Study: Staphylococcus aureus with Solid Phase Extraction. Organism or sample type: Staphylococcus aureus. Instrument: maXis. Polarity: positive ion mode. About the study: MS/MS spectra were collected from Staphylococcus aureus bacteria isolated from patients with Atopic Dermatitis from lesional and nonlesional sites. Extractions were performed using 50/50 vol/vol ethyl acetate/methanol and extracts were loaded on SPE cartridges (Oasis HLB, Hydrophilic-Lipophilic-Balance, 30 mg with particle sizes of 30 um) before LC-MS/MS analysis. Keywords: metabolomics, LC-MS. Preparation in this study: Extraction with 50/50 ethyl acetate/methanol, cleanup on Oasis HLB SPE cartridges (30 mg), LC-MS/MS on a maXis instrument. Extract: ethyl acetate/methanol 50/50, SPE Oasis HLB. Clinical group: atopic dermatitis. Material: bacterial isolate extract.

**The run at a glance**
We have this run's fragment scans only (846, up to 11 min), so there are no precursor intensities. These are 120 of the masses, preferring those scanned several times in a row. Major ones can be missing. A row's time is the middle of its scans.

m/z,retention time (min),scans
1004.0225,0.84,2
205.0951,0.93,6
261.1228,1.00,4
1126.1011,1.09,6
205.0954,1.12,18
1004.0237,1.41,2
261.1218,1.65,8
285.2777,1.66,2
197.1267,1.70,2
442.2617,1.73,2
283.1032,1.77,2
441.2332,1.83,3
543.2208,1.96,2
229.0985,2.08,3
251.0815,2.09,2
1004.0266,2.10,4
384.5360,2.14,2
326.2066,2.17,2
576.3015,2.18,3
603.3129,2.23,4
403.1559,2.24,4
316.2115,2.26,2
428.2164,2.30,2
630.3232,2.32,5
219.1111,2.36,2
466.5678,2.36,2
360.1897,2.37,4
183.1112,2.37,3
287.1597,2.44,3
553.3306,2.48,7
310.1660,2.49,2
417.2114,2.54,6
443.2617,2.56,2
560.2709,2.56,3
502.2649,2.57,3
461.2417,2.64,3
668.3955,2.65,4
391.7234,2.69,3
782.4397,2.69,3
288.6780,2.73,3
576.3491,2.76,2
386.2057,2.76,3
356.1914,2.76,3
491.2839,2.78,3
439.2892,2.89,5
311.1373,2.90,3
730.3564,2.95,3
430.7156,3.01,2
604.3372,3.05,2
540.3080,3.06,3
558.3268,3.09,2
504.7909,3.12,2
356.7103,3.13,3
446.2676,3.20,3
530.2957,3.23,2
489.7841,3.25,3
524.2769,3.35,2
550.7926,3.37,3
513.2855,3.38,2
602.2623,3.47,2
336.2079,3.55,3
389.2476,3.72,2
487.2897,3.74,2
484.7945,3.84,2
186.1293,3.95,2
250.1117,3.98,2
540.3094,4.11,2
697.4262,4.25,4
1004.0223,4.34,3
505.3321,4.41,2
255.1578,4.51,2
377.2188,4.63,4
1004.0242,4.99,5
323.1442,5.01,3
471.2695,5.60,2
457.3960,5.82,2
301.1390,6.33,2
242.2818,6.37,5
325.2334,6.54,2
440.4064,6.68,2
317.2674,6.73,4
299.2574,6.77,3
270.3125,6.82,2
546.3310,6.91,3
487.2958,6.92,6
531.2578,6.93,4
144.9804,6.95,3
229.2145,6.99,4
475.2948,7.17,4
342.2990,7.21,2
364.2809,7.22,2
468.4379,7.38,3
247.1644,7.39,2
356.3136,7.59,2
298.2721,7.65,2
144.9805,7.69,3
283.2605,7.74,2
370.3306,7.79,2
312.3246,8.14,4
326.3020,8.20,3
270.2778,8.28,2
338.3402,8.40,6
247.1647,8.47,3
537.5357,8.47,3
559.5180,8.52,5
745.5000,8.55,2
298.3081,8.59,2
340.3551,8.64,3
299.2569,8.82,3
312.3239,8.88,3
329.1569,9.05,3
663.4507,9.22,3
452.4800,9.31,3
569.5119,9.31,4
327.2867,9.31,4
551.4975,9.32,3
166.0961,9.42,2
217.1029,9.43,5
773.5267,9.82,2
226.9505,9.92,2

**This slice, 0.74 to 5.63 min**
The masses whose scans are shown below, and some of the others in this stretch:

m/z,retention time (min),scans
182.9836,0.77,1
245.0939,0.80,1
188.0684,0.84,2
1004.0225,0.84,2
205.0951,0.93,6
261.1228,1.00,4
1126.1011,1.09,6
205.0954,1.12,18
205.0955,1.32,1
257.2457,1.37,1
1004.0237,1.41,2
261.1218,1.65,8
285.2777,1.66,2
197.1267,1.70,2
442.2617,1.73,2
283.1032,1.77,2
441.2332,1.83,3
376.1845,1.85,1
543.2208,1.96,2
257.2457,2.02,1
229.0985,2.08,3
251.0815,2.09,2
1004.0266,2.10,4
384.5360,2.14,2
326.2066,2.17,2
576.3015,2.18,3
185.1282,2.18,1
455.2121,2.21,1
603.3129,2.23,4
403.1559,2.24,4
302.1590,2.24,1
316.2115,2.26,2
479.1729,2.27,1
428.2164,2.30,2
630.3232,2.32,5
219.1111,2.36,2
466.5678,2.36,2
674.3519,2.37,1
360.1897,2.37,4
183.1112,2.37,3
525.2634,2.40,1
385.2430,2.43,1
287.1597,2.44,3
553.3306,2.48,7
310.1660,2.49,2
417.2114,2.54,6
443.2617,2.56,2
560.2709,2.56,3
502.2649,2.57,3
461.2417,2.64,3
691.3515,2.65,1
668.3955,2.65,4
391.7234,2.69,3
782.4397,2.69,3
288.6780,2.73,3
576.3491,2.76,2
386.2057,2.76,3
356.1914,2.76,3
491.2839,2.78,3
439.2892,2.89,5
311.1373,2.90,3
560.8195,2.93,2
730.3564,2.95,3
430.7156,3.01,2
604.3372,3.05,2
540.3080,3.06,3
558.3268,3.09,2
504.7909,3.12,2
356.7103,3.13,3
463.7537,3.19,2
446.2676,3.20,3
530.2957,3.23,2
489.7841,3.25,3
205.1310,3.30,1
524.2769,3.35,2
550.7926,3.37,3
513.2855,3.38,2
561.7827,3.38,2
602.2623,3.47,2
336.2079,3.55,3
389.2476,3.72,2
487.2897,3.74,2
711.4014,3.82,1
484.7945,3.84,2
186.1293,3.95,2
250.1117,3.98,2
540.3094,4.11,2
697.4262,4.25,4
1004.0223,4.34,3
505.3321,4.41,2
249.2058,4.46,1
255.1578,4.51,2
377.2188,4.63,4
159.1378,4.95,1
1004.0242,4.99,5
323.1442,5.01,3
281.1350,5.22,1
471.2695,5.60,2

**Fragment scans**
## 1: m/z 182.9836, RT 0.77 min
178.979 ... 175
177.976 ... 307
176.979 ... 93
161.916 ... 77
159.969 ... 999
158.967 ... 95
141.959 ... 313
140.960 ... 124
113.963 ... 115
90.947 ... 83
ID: Reads as inorganic or metal-containing ion.

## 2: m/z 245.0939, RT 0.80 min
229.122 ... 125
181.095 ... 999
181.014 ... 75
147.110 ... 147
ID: Ion C10H17N2O3S+, likely [M+H]+ of C10H16N2O3S; structure open. A better scan would help confirm this.
Fragment ions: m/z 181.095 C9H13N2O2+ (CH4OS lost)

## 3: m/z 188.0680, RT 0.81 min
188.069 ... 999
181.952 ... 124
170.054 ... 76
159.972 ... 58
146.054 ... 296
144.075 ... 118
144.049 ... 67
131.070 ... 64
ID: Ion formula C11H10NO2+; adduct and structure open. A better scan would help confirm this.

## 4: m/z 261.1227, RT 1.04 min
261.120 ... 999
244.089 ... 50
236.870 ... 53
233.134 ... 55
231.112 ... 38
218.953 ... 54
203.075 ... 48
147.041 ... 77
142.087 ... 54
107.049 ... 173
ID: Ion C14H17N2O3+, likely [M+H]+ of C14H16N2O3; structure open.

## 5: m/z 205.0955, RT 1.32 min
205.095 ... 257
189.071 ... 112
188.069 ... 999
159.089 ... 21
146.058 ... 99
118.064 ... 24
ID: [M+H]+ of C11H12N2O2, probably Tryptophan, NC(Cc1c[nH]c2ccccc12)C(=O)O. Class: Indoles and derivatives.
Possible structures for C11H12N2O2 [M+H]+ (probability): Tryptophan, NC(Cc1c[nH]c2ccccc12)C(=O)O 0.78 | something else 0.22
Fragment ions: m/z 146.058 C9H8NO+ (C2H5NO lost) | m/z 188.069 C11H10NO2+ (NH3 lost) | m/z 205.095 C11H13N2O2+ (precursor)

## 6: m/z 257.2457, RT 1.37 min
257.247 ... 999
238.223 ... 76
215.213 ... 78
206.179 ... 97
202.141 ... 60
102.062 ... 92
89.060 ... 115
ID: Ion formula probably C16H33O2+.

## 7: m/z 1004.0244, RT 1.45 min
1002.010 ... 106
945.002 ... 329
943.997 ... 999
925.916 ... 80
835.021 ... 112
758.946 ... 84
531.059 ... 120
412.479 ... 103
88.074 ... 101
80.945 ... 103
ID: Neutral losses: C2H4O2 to 943.997. Fragments with one fitting formula: 88.074 C4H10NO+.

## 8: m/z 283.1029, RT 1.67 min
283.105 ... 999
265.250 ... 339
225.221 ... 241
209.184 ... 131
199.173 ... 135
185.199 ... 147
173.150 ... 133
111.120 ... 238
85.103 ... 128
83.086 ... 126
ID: Ion formula C14H16N2NaO3+; adduct and structure open. Another ion of the same compound would help confirm this. Much of the strong signal is not assigned to this ion.

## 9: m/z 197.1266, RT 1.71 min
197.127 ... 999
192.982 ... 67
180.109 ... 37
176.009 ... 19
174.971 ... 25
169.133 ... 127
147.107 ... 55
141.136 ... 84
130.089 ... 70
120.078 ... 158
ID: Ion formula probably C10H17N2O2+. A better scan would help confirm this.

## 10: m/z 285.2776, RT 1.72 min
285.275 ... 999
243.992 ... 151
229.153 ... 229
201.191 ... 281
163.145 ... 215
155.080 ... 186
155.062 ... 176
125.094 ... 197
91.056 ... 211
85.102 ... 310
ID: Ion formula probably C18H37O2+. A better scan would help confirm this.

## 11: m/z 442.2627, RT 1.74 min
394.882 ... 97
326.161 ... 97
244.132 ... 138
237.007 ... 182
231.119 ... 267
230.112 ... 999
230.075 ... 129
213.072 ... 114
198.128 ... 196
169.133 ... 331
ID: Ion C20H36N5O6+, likely [M+H]+ of C20H35N5O6; structure open. A better scan would help confirm this.
Possible structures for C20H35N5O6 [M+H]+ (probability): CCC(C)C(N)C(=O)NC(C(=O)N1CCCC1C(=O)NC(CC(N)=O)C(=O)O)C(C)C (in silico) 0.08 | CC(C)CC(N)C(=O)NC(C(=O)N1CCCC1C(=O)NC(CC(N)=O)C(=O)O)C(C)C (in silico) 0.04 | something else 0.88
Fragment ions: m/z 169.133 C9H17N2O+ | m/z 198.128 C14H16N+ | m/z 213.072 C17H9+ | m/z 230.075 C8H12N3O5+ | m/z 230.112 C9H16N3O4+

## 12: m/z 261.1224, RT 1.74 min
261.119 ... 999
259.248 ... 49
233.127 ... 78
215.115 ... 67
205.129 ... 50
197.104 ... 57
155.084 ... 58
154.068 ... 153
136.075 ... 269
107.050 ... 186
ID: Neutral losses: CO to 233.127, CH2O2 to 215.115, CH2O2 + H2O to 197.104.

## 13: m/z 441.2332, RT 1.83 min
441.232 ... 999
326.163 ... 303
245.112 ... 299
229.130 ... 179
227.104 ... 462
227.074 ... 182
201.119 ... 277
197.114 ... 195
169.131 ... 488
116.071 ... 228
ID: Ion C20H33N4O7+, likely [M+H]+ of C20H32N4O7; structure open. A better scan would help confirm this.
Fragment ions: m/z 116.071 C5H10NO2+ | m/z 169.131 C9H17N2O+ | m/z 197.114 C6H17N2O5+ | m/z 245.112 C10H17N2O5+ | m/z 441.232 C20H33N4O7+ (precursor)

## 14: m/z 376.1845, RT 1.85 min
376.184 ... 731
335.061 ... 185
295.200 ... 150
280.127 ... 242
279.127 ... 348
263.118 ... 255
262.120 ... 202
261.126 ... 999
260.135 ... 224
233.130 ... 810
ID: [M+H]+ of C19H25N3O5; a weak lead is Pro-Tyr-Pro, O=C(NC(Cc1ccc(O)cc1)C(=O)N1CCCC1C(=O)O)C1CCCN1 or something close to it. A better scan would help confirm this.
Fragment ions: m/z 263.118 C17H15N2O+ | m/z 280.127 C13H18N3O4+ (C6H8O lost) | m/z 376.184 C19H26N3O5+ (precursor)

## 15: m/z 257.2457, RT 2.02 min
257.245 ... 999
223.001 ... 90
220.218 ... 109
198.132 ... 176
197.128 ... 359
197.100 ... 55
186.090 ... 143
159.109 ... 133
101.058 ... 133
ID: Ion formula probably C16H33O2+. A better scan would help confirm this.

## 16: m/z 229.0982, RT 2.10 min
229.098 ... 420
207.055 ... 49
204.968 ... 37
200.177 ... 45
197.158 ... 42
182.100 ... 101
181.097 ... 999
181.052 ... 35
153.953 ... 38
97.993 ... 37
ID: Ion C10H17N2O2S+, likely [M+H]+ of C10H16N2O2S; structure open. A better scan would help confirm this.
Possible structures for C10H16N2O2S [M+H]+ (probability): cyclo(methionylpropyl), CSCCC1NC(=O)C2CCCN2C1=O 0.26 | something else 0.74
Fragment ions: m/z 181.097 C9H13N2O2+ (CH4S lost) | m/z 229.098 C10H17N2O2S+ (precursor)

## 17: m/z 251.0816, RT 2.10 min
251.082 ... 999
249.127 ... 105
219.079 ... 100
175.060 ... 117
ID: Comes out with scan 16, and the two masses fit one molecule, C10H16N2O2S, as [M+H]+ there and [M+Na]+ here. So this ion is probably C10H16N2NaO2S+.

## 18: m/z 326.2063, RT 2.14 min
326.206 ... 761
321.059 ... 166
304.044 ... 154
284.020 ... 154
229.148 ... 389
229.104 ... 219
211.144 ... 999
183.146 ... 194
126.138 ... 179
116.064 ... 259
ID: Ion formula probably C16H28N3O4+. A better scan would help confirm this.

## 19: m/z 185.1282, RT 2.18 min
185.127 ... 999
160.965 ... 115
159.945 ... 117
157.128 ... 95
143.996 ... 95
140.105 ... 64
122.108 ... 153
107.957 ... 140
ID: Ion formula probably C9H17N2O2+. A better scan would help confirm this.

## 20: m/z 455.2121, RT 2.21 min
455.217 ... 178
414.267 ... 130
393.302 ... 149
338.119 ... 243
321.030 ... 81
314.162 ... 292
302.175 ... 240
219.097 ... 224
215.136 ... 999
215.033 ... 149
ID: Ion formula C20H31N4O8+; adduct and structure open. A better scan would help confirm this.
Possible structures for C20H32N4O9 [M+H-H2O]+ (probability): CC(C)C(NC(=O)C1CCCN1C(=O)C(CCC(=O)O)NC(=O)C(N)CCC(=O)O)C(=O)O (in silico) 0.17 | something else 0.83
Fragment ions: m/z 215.136 C10H19N2O3+ | m/z 219.097 C8H15N2O5+ | m/z 302.175 C18H24NO3+ | m/z 338.119 C16H20NO7+ | m/z 455.217 C20H31N4O8+ (precursor)

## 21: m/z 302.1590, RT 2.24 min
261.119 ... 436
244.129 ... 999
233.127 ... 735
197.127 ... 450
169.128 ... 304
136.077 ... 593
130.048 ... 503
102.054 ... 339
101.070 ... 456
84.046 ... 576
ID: Ion formula probably C14H24NO6+. A better scan would help confirm this.
Fragment ions: m/z 84.046 C4H6NO+ | m/z 102.054 C4H8NO2+ | m/z 130.048 C5H8NO3+ | m/z 136.077 C8H10NO+

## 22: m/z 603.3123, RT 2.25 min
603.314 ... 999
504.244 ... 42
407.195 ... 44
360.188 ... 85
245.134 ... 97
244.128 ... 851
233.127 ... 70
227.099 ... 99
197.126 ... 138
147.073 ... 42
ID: Likely CC(C)C(N)C(=O)N1CCCC1C(=O)NC(Cc1ccc(O)cc1)C(=O)N1CCCC1C(=O)NC(CCC(N)=O)C(=O)O or a close isomer (C29H42N6O8, [M+H]+). Class: Polypeptides.
Fragment ions: m/z 227.099 C5H15N4O6+ | m/z 233.127 C13H17N2O2+ | m/z 244.128 C10H18N3O4+ | m/z 504.244 C24H34N5O7+ (C5H9NO lost) | m/z 603.314 C29H43N6O8+ (precursor)

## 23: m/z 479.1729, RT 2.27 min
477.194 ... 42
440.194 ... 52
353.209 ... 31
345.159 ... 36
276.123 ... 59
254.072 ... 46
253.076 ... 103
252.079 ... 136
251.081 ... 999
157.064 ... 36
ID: Ion formula probably C20H32N4NaO4S2+.

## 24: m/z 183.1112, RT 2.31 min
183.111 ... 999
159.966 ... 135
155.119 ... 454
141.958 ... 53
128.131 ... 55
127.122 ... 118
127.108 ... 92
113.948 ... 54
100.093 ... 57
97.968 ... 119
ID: Ion formula C9H15N2O2+; adduct and structure open. A better scan would help confirm this.

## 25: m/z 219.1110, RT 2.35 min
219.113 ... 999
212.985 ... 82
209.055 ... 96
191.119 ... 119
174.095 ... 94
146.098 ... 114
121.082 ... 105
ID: [M+H]+ of C12H14N2O2; best candidate, uncertain: Rogletimide, CCC1(c2ccncc2)CCC(=O)NC1=O.

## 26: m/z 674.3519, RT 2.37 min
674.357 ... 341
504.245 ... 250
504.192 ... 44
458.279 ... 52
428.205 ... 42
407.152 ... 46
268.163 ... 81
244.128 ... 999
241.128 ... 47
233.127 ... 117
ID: Ion C32H48N7O9+, likely [M+H]+ of C32H47N7O9; structure open. A better scan would help confirm this.
Possible structures for C32H47N7O9 [M+H]+ (probability): CC(N)C(=O)NC(C(=O)N1CCCC1C(=O)NC(Cc1ccc(O)cc1)C(=O)N1CCCC1C(=O)NC(CCC(N)=O)C(=O)O)C(C)C 0.25 | something else 0.75
Fragment ions: m/z 233.127 C13H17N2O2+ | m/z 504.192 C24H30N3O9+

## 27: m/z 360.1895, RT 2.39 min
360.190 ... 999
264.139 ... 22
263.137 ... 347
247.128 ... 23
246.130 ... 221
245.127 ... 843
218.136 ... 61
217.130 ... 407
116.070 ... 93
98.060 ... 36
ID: Likely Pro-Phe-Pro, O=C(NC(Cc1ccccc1)C(=O)N1CCCC1C(=O)O)C1CCCN1 or a close isomer (C19H25N3O4, [M+H]+). Class: Polypeptides.
Fragment ions: m/z 98.060 C5H8NO+ | m/z 116.070 C5H10NO2+ | m/z 245.127 C14H17N2O2+ | m/z 263.137 C14H19N2O3+ (C5H7NO lost) | m/z 360.190 C19H26N3O4+ (precursor)

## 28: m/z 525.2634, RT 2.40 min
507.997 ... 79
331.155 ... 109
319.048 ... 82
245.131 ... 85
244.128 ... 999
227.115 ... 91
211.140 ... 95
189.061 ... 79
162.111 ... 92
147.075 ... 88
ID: Ion C23H37N6O8+, likely [M+H]+ of C23H36N6O8; structure open. Class: Polypeptides. A better scan would help confirm this.
Fragment ions: m/z 147.075 C5H11N2O3+ | m/z 162.111 C7H16NO3+ | m/z 189.061 C5H9N4O4+ | m/z 211.140 C6H19N4O4+ | m/z 244.128 C10H18N3O4+

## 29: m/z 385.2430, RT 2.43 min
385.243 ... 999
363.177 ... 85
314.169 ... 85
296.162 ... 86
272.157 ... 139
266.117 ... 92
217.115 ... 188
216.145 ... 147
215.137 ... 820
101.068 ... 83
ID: Ion C18H33N4O5+, likely [M+H]+ of C18H32N4O5; structure open. Class: Polypeptides. A better scan would help confirm this.
Possible structures for C18H32N4O5 [M+H]+ (probability): CCC(C)C(N)C(=O)NCC(=O)N1CCCC1C(=O)NC(C(=O)O)C(C)C (in silico) 0.06 | CC(C)CC(N)C(=O)NCC(=O)N1CCCC1C(=O)NC(C(=O)O)C(C)C (in silico) 0.06 | something else 0.88
Fragment ions: m/z 215.137 C10H19N2O3+ | m/z 272.157 C12H22N3O4+ | m/z 314.169 C14H24N3O5+ (C4H9N lost) | m/z 385.243 C18H33N4O5+ (precursor)

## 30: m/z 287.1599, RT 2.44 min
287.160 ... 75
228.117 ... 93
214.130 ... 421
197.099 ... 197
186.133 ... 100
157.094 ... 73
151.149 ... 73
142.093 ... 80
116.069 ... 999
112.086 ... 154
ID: Ion C13H23N2O5+, likely [M+H]+ of C13H22N2O5; structure open. A better scan would help confirm this.
Fragment ions: m/z 116.069 C5H10NO2+ | m/z 151.149 C11H19+ | m/z 287.160 C13H23N2O5+ (precursor)

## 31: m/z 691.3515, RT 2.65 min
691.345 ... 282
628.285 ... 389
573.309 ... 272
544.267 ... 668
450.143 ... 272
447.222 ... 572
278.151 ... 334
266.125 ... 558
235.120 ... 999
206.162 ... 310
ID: Not annotated.

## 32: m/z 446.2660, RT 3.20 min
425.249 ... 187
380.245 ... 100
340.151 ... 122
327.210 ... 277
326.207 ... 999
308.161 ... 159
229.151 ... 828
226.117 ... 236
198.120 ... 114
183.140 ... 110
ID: No confident match or formula.

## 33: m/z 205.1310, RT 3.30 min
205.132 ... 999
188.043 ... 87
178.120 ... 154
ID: Ion formula probably C10H18N2NaO+. A better scan would help confirm this.
Fragment ions: m/z 178.120 C9H17NNaO+ (HCN lost) | m/z 205.132 C10H18N2NaO+ (precursor)

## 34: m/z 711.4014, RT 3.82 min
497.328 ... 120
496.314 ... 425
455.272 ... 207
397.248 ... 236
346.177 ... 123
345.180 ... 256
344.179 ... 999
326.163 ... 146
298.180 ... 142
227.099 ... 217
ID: Unknown.

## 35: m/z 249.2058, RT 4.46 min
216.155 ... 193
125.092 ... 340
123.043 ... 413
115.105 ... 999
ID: Ion formula C13H29O4+; adduct and structure open. A better scan would help confirm this. Much of the strong signal is not assigned to this ion.

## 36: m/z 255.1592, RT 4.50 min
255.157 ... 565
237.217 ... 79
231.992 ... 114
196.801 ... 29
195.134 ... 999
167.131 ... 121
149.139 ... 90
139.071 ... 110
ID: Ion formula C14H23O4+; adduct and structure open. A better scan would help confirm this. Much of the strong signal is not assigned to this ion.

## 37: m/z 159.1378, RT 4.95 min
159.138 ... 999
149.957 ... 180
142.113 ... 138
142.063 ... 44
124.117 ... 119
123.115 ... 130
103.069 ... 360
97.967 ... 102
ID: Ion formula probably C9H19O2+. A better scan would help confirm this.

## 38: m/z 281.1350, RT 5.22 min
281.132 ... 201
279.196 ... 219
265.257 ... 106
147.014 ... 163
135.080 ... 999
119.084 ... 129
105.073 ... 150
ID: Ion formula C15H21O5+; adduct and structure open. A better scan would help confirm this.
Possible structures for C15H22O6 [M+H-H2O]+ (probability): Cc1ccc(C2OC(CO)C(O)C(C(O)CO)O2)cc1C 0.09 | Cc1ccc(C2OCC(O)C(C(O)C(O)CO)O2)cc1C 0.05 | something else 0.86
Fragment ions: m/z 119.084 C9H11+ | m/z 135.080 C9H11O+

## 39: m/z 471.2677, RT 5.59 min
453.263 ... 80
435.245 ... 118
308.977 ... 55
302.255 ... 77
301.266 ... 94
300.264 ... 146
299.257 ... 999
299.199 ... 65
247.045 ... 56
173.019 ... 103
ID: Likely the lipid LPG 15:0 (C21H43O9P, [M+H]+).
Fragment ions: m/z 173.019 C3H10O6P+ | m/z 299.199 C13H32O5P+ | m/z 299.257 C18H35O3+ | m/z 435.245 C21H40O7P+ (2 H2O lost) | m/z 453.263 C21H42O8P+ (H2O lost)

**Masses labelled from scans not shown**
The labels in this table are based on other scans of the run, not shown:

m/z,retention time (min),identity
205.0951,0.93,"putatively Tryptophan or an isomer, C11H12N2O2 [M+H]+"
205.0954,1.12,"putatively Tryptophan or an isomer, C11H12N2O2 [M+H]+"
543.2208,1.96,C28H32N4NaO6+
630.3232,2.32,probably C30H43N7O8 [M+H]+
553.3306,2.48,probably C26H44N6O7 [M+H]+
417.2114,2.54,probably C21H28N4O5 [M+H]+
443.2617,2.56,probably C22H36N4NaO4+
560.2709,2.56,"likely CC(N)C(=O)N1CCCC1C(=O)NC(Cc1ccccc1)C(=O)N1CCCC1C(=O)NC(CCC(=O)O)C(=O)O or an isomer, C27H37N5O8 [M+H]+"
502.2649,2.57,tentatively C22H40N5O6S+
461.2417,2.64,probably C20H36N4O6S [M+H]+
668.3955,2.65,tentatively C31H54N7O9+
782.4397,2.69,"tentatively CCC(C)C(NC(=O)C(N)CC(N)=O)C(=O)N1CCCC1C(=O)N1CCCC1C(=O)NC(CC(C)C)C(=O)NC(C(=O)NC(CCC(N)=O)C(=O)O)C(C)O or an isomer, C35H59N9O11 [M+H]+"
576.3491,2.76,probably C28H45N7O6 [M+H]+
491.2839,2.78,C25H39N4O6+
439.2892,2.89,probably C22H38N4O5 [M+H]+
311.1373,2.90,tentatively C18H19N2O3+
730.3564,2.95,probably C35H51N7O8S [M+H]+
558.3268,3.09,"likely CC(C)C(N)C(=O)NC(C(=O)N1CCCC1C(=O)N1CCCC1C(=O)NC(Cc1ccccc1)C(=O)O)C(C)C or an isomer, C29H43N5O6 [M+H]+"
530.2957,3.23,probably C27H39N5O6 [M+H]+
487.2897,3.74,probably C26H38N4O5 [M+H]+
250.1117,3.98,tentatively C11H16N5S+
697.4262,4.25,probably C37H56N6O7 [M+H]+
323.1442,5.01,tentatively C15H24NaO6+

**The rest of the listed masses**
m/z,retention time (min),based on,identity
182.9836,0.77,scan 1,probably an inorganic or metal-containing ion
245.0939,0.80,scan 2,probably C10H16N2O3S [M+H]+
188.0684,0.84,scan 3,probably C11H10NO2+
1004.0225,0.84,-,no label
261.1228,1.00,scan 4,probably C14H16N2O3 [M+H]+
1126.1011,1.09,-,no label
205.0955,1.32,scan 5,"likely Tryptophan, C11H12N2O2 [M+H]+"
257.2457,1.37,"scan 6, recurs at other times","tentatively C16H33O2+ (perhaps background, or a peak's tail)"
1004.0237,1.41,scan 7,no label
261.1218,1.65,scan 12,no label
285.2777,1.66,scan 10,tentatively C18H37O2+
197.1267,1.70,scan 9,tentatively C10H17N2O2+
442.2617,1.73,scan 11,probably C20H35N5O6 [M+H]+
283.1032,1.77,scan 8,probably C14H16N2NaO3+ (the spectrum may be mixed)
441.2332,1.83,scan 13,probably C20H32N4O7 [M+H]+
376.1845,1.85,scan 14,"tentatively Pro-Tyr-Pro or an isomer, C19H25N3O5 [M+H]+"
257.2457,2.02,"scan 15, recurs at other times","tentatively C16H33O2+ (perhaps background, or a peak's tail)"
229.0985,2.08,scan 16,probably C10H16N2O2S [M+H]+
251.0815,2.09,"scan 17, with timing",probably [M+Na]+ of the molecule that gives 229.0985 (C10H16N2O2S)
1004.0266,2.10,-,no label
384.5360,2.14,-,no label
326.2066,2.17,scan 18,tentatively C16H28N3O4+
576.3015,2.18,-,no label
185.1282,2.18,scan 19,tentatively C9H17N2O2+
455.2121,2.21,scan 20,probably C20H31N4O8+
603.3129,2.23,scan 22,"likely CC(C)C(N)C(=O)N1CCCC1C(=O)NC(Cc1ccc(O)cc1)C(=O)N1CCCC1C(=O)NC(CCC(N)=O)C(=O)O or an isomer, C29H42N6O8 [M+H]+"
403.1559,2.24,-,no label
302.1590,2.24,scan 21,tentatively C14H24NO6+
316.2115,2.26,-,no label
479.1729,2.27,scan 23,tentatively C20H32N4NaO4S2+
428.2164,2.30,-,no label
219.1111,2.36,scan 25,"tentatively Rogletimide, C12H14N2O2 [M+H]+"
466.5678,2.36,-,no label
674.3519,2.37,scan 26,probably C32H47N7O9 [M+H]+
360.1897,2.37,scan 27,"likely Pro-Phe-Pro or an isomer, C19H25N3O4 [M+H]+"
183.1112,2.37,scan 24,probably C9H15N2O2+
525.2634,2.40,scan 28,probably C23H36N6O8 [M+H]+
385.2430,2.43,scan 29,probably C18H32N4O5 [M+H]+
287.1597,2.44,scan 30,probably C13H22N2O5 [M+H]+
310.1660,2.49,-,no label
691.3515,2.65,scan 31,no label
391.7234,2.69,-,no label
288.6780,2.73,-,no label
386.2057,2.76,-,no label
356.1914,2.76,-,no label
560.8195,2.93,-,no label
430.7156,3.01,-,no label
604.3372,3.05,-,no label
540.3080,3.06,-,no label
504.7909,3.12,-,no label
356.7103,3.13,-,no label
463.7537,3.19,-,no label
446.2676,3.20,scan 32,no label
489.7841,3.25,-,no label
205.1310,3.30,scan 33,tentatively C10H18N2NaO+
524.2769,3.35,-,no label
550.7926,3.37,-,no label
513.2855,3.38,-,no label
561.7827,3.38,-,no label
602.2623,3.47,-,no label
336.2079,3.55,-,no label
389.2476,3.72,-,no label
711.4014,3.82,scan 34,no label
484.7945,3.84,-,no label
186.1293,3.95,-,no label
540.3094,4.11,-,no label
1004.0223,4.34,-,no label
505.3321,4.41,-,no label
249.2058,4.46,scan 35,probably C13H29O4+ (the spectrum may be mixed)
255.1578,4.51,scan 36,probably C14H23O4+ (the spectrum may be mixed)
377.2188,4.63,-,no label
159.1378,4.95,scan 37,tentatively C9H19O2+
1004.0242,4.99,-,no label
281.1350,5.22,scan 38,probably C15H21O5+
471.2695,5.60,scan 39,"likely LPG 15:0, C21H43O9P [M+H]+"

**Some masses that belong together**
- At 2.08 min, 2 masses probably come from one molecule, C10H16N2O2S: 229.0985 [M+H]+ and 251.0815 [M+Na]+.